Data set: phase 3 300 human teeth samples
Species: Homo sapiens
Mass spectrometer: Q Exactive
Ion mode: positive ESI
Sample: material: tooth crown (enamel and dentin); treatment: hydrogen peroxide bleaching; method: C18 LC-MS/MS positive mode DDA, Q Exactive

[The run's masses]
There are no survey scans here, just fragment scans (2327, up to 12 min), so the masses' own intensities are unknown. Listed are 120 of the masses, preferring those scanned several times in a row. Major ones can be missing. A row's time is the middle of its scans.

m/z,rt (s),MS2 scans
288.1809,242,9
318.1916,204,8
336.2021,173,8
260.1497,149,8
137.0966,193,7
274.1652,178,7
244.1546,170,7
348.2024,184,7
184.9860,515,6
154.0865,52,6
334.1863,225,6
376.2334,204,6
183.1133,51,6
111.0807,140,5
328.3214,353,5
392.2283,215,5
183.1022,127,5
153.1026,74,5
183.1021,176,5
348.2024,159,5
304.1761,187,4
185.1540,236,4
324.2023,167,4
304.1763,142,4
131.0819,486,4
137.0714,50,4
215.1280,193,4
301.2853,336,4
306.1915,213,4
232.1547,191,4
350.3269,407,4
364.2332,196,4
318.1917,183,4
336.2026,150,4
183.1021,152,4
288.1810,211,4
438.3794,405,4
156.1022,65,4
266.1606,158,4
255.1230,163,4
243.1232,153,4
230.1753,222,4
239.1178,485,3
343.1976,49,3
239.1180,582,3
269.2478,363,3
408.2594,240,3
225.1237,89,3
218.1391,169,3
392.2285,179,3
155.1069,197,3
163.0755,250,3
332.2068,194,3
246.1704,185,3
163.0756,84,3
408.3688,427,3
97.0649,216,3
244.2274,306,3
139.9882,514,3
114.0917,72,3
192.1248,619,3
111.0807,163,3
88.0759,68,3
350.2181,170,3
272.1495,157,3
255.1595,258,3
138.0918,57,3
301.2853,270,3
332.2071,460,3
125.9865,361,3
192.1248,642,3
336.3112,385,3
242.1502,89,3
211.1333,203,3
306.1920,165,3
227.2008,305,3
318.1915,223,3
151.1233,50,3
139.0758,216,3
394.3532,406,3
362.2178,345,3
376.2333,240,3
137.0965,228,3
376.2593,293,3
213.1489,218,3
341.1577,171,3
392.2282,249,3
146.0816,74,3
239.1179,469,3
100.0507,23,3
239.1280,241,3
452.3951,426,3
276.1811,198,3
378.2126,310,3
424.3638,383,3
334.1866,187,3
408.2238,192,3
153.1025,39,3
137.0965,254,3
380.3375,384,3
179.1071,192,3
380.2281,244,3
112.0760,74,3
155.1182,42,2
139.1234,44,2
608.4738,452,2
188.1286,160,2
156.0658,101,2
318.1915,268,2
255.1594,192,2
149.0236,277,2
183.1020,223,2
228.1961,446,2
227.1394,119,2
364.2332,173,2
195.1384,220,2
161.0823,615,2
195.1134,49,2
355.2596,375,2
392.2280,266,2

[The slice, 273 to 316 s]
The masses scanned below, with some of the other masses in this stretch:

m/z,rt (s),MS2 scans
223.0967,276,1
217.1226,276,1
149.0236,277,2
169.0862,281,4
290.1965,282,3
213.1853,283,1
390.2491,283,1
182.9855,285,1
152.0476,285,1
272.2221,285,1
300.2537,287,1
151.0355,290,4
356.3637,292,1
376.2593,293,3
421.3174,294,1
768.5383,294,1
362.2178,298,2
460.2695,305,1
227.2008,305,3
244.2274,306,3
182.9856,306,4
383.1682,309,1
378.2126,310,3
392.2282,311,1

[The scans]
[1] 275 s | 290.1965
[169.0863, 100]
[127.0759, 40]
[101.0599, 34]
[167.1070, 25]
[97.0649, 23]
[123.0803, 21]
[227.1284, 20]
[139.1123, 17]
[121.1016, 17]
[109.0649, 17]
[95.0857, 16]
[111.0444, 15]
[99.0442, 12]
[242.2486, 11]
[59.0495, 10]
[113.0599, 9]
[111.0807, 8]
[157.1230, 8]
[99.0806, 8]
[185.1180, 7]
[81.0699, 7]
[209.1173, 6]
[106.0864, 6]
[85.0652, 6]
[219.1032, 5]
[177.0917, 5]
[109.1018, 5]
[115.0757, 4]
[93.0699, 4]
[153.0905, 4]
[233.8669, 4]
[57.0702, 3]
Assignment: Ion C14H28NO5+, likely [M+NH4]+ of C14H24O5; structure open.
Peaks:
59.0495 C3H7O+
81.0699 C6H9+
85.0652 C5H9O+
93.0699 C7H9+
95.0857 C7H11+
97.0649 C6H9O+
99.0442 C5H7O2+
99.0806 C6H11O+
101.0599 C5H9O2+
109.0649 C7H9O+
109.1018 C8H13+
111.0444 C6H7O2+
111.0807 C7H11O+
113.0599 C6H9O2+
115.0757 C6H11O2+
121.1016 C9H13+
127.0759 C7H11O2+
139.1123 C9H15O+
153.0905 C9H13O2+
157.1230 C9H17O2+
177.0917 C11H13O2+
185.1180 C10H17O3+
209.1173 C12H17O3+
227.1284 C12H19O4+

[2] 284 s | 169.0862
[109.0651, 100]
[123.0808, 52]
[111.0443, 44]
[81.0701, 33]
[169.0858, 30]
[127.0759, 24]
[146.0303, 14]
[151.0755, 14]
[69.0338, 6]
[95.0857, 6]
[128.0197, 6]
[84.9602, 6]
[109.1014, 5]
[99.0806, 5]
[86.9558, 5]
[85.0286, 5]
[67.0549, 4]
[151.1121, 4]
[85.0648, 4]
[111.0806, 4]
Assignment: The ion is C9H13O3+.
Peaks:
67.0549 C5H7+
69.0338 C4H5O+
81.0701 C6H9+
85.0286 C4H5O2+
95.0857 C7H11+
99.0806 C6H11O+
109.0651 C7H9O+
111.0443 C6H7O2+
127.0759 C7H11O2+
151.0755 C9H11O2+
169.0858 C9H13O3+ precursor

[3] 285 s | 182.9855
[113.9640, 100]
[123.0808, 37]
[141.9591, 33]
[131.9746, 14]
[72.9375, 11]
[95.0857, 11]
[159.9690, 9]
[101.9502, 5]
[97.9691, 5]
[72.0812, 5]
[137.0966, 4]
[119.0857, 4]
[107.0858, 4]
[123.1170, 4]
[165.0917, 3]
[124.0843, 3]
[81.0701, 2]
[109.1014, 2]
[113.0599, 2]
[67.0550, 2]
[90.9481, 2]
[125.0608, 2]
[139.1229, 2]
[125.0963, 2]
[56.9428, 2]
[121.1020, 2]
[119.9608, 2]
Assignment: Probably not a sample metabolite as such: iron adduct ion, FeC5H7N2O2+.

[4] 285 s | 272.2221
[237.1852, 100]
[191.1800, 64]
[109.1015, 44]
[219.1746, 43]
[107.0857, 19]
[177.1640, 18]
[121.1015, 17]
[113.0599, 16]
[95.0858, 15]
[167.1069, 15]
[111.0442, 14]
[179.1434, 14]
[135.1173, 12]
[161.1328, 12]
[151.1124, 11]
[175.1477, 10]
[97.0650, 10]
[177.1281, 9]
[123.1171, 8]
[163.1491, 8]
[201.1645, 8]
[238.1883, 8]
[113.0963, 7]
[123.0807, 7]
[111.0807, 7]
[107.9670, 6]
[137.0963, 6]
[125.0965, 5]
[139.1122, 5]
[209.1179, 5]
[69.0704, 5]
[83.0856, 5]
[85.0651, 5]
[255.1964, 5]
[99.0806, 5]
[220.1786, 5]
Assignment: The ion is C15H30NO3+.
Peaks:
69.0704 C5H9+
83.0856 C6H11+
85.0651 C5H9O+
95.0858 C7H11+
97.0650 C6H9O+
99.0806 C6H11O+
107.0857 C8H11+
109.1015 C8H13+
111.0442 C6H7O2+
111.0807 C7H11O+
113.0599 C6H9O2+
113.0963 C7H13O+
121.1015 C9H13+
123.1171 C9H15+
125.0965 C8H13O+
135.1173 C10H15+
137.0963 C9H13O+
139.1122 C9H15O+
161.1328 C12H17+
163.1491 C12H19+
175.1477 C13H19+
177.1281 C12H17O+
177.1640 C13H21+
179.1434 C12H19O+
191.1800 C14H23+
201.1645 C15H21+
219.1746 C15H23O+
237.1852 C15H25O2+
255.1964 C15H27O3+

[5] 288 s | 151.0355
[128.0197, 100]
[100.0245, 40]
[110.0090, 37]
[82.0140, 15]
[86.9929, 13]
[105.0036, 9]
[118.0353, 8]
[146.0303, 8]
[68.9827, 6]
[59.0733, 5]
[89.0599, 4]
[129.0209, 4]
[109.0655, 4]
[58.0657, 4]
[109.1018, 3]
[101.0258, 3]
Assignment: Probably not a sample metabolite as such: magnesium adduct ion, MgC5H7N2O2+.

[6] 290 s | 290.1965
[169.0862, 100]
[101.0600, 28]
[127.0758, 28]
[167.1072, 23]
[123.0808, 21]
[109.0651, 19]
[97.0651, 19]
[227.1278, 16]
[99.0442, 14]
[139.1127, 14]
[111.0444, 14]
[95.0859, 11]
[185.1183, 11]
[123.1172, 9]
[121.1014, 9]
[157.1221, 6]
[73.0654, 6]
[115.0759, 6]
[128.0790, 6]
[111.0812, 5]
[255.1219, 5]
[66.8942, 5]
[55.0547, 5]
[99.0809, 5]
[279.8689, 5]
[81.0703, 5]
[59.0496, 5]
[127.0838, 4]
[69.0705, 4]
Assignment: Ion C14H28NO5+, likely [M+NH4]+ of C14H24O5; structure open.
Peaks:
55.0547 C4H7+
59.0496 C3H7O+
73.0654 C4H9O+
81.0703 C6H9+
95.0859 C7H11+
97.0651 C6H9O+
99.0442 C5H7O2+
99.0809 C6H11O+
101.0600 C5H9O2+
109.0651 C7H9O+
111.0444 C6H7O2+
111.0812 C7H11O+
115.0759 C6H11O2+
121.1014 C9H13+
123.1172 C9H15+
127.0758 C7H11O2+
139.1127 C9H15O+
157.1221 C9H17O2+
185.1183 C10H17O3+
227.1278 C12H19O4+

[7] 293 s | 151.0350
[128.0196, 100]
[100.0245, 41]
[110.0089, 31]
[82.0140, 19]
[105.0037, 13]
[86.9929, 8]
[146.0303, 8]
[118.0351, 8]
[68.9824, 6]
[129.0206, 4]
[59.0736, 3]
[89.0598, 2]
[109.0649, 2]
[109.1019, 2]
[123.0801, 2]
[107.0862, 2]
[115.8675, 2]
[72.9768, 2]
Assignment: Probably not a sample metabolite as such: magnesium adduct ion, MgC5H7N2O2+.

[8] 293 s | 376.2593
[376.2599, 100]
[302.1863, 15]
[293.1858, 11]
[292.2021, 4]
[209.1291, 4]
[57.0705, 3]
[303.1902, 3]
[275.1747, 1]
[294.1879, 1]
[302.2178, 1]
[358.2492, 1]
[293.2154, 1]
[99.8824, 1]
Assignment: [M+H]+ of C21H33N3O3, probably CC(C)(C)C(=O)Nc1cc(NC(=O)C(C)(C)C)cc(NC(=O)C(C)(C)C)c1. Class: Benzene and substituted derivatives.
Peaks:
57.0705 C4H9+ from *C(C)(C)C
209.1291 C11H17N2O2+
292.2021 C16H26N3O2+ from *Nc1cc(NC(=O)C(C)(C)C)cc(NC(=O)C(C)(C)C)c1
293.1858 C16H25N2O3+
302.1863 C17H24N3O2+
358.2492 C21H32N3O2+
376.2599 C21H34N3O3+ precursor
Chance of each structure for C21H33N3O3 [M+H]+:
CC(C)(C)C(=O)Nc1cc(NC(=O)C(C)(C)C)cc(NC(=O)C(C)(C)C)c1: 76%
not listed: 24%

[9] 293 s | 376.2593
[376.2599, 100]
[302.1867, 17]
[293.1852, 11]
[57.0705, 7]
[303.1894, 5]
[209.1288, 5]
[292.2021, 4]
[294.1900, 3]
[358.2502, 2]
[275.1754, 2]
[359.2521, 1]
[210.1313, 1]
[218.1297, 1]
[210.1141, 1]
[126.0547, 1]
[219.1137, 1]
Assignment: [M+H]+ of C21H33N3O3, probably CC(C)(C)C(=O)Nc1cc(NC(=O)C(C)(C)C)cc(NC(=O)C(C)(C)C)c1. Class: Benzene and substituted derivatives.
Peaks:
57.0705 C4H9+ from *C(C)(C)C
126.0547 C6H8NO2+
209.1288 C11H17N2O2+
218.1297 C12H16N3O+
275.1754 C16H23N2O2+ from *c1cc(NC(=O)C(C)(C)C)cc(NC(=O)C(C)(C)C)c1
292.2021 C16H26N3O2+ from *Nc1cc(NC(=O)C(C)(C)C)cc(NC(=O)C(C)(C)C)c1
302.1867 C17H24N3O2+
358.2502 C21H32N3O2+
376.2599 C21H34N3O3+ precursor
Chance of each structure for C21H33N3O3 [M+H]+:
CC(C)(C)C(=O)Nc1cc(NC(=O)C(C)(C)C)cc(NC(=O)C(C)(C)C)c1: 76%
not listed: 24%

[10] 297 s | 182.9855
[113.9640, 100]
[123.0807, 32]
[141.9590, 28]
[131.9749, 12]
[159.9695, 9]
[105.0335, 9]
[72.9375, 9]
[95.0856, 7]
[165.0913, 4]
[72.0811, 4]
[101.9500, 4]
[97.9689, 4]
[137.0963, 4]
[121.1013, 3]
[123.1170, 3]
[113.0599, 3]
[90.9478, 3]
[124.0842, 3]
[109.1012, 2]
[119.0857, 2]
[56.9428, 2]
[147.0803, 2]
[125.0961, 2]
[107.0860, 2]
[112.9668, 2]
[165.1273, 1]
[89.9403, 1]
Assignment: Reads as inorganic or metal-containing ion.

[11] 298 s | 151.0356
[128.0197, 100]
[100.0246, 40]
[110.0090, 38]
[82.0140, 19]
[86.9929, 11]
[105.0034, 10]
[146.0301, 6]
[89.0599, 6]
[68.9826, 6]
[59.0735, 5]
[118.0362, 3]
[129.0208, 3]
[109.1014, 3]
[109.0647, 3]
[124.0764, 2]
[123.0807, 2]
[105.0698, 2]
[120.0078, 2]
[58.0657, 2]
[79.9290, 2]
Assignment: Probably not a sample metabolite as such: magnesium adduct ion, MgC5H7N2O2+.

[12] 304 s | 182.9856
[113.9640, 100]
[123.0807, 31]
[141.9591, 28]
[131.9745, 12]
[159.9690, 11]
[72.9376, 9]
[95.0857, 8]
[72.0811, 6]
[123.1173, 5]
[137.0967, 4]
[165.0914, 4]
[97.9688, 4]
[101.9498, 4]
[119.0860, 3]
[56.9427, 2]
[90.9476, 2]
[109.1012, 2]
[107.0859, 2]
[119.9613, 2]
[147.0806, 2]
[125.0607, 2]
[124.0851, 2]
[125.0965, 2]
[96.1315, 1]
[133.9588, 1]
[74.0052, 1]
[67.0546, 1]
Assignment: Reads as inorganic or metal-containing ion.

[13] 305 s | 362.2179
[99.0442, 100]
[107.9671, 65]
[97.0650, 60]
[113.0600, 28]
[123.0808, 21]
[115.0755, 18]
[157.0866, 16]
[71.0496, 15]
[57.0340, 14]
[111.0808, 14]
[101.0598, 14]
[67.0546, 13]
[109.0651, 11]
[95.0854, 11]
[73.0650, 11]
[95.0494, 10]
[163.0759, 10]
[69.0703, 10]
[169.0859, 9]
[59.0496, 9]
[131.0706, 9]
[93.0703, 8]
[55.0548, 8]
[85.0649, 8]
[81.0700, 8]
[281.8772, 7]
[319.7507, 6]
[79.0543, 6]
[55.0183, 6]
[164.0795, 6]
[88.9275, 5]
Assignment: Ion formula probably C17H32NO7+.
Peaks:
55.0183 C3H3O+
55.0548 C4H7+
57.0340 C3H5O+
59.0496 C3H7O+
67.0546 C5H7+
69.0703 C5H9+
71.0496 C4H7O+
73.0650 C4H9O+
79.0543 C6H7+
81.0700 C6H9+
85.0649 C5H9O+
93.0703 C7H9+
95.0494 C6H7O+
95.0854 C7H11+
97.0650 C6H9O+
99.0442 C5H7O2+
101.0598 C5H9O2+
109.0651 C7H9O+
111.0808 C7H11O+
113.0600 C6H9O2+
115.0755 C6H11O2+
131.0706 C6H11O3+
157.0866 C8H13O3+
163.0759 C10H11O2+
169.0859 C9H13O3+

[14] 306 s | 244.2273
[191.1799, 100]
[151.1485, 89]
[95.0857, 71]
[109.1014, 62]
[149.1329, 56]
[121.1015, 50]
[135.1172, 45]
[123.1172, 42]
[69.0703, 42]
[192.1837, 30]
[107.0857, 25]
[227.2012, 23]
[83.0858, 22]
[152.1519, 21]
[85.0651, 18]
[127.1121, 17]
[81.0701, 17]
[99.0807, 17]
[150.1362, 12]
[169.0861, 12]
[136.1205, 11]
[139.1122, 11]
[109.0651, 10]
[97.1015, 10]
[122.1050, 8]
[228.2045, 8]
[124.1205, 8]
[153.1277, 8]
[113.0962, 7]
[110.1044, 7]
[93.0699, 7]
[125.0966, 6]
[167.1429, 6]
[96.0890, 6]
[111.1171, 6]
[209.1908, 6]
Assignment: The ion is C14H30NO2+.
Peaks:
69.0703 C5H9+
81.0701 C6H9+
83.0858 C6H11+
85.0651 C5H9O+
93.0699 C7H9+
95.0857 C7H11+
97.1015 C7H13+
99.0807 C6H11O+
107.0857 C8H11+
109.0651 C7H9O+
109.1014 C8H13+
111.1171 C8H15+
113.0962 C7H13O+
121.1015 C9H13+
123.1172 C9H15+
125.0966 C8H13O+
127.1121 C8H15O+
149.1329 C11H17+
151.1485 C11H19+
167.1429 C11H19O+
191.1799 C14H23+
209.1908 C14H25O+
227.2012 C14H27O2+

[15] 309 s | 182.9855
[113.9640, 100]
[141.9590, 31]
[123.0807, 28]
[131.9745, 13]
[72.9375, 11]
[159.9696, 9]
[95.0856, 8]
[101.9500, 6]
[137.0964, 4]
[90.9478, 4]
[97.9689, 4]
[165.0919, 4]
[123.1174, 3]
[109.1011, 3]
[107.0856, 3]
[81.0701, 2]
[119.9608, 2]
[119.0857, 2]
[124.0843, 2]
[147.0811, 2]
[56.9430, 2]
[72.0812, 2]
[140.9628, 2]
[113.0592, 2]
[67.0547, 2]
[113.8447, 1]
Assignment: Reads as inorganic or metal-containing ion.

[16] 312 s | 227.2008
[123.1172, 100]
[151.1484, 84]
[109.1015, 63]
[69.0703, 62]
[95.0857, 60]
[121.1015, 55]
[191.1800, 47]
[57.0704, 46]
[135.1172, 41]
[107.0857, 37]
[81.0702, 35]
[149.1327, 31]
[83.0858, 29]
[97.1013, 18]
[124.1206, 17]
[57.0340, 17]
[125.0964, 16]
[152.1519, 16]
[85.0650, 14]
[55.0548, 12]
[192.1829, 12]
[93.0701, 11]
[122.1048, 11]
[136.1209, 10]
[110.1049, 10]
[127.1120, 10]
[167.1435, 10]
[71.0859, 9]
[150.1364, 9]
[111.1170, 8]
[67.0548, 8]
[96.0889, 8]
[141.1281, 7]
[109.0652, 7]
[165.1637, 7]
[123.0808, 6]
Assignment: The ion is C14H27O2+.
Peaks:
55.0548 C4H7+
57.0340 C3H5O+
57.0704 C4H9+
67.0548 C5H7+
69.0703 C5H9+
71.0859 C5H11+
81.0702 C6H9+
83.0858 C6H11+
85.0650 C5H9O+
93.0701 C7H9+
95.0857 C7H11+
97.1013 C7H13+
107.0857 C8H11+
109.0652 C7H9O+
109.1015 C8H13+
111.1170 C8H15+
121.1015 C9H13+
123.1172 C9H15+
125.0964 C8H13O+
127.1120 C8H15O+
141.1281 C9H17O+
149.1327 C11H17+
151.1484 C11H19+
165.1637 C12H21+
167.1435 C11H19O+
191.1800 C14H23+

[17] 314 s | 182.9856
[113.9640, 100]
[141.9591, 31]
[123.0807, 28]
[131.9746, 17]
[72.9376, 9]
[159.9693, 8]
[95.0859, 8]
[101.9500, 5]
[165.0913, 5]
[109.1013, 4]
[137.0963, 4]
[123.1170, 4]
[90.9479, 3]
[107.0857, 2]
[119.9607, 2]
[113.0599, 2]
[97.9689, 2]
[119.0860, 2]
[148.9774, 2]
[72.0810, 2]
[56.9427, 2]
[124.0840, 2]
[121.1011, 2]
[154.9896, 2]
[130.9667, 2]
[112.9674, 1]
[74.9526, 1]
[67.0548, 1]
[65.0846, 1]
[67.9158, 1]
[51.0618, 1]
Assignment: Reads as inorganic or metal-containing ion.

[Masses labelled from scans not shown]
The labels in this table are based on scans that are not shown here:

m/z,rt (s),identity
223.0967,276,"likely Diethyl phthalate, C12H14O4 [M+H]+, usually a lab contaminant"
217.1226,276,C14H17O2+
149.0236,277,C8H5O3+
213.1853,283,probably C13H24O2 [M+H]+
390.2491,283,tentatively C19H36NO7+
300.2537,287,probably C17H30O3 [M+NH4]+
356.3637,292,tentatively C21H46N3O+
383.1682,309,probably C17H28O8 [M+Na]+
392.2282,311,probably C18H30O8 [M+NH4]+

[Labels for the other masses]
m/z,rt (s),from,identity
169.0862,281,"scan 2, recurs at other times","C9H13O3+ (perhaps background, or a peak's tail)"
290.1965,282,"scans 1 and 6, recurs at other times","probably C14H24O5 [M+NH4]+ (perhaps background, or a peak's tail)"
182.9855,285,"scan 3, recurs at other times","probably an iron adduct ion (perhaps background, or a peak's tail)"
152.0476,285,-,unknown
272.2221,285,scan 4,C15H30NO3+
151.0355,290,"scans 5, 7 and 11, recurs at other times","probably a magnesium adduct ion (perhaps background, or a peak's tail)"
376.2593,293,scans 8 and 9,"likely CC(C)(C)C(=O)Nc1cc(NC(=O)C(C)(C)C)cc(NC(=O)C(C)(C)C)c1, C21H33N3O3 [M+H]+, usually a lab contaminant"
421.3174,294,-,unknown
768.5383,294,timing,"probably [2M+NH4]+ of the molecule that gives 376.2593 (C21H33N3O3), usually a lab contaminant"
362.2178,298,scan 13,tentatively C17H32NO7+
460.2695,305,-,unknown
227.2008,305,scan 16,C14H27O2+
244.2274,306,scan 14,C14H30NO2+
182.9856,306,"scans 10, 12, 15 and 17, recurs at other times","probably an inorganic or metal-containing ion (perhaps background, or a peak's tail)"
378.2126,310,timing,probably [M+NH4]+ of the molecule that gives 383.1682 (C17H28O8)

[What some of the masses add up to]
- At 293 s, 2 masses probably come from one molecule, likely CC(C)(C)C(=O)Nc1cc(NC(=O)C(C)(C)C)cc(NC(=O)C(C)(C)C)c1 (C21H33N3O3), usually a lab contaminant: 376.2593 [M+H]+ and 768.5383 [2M+NH4]+.
- At 309 s, 2 masses probably come from one molecule, C17H28O8: 383.1682 [M+Na]+ and 378.2126 [M+NH4]+.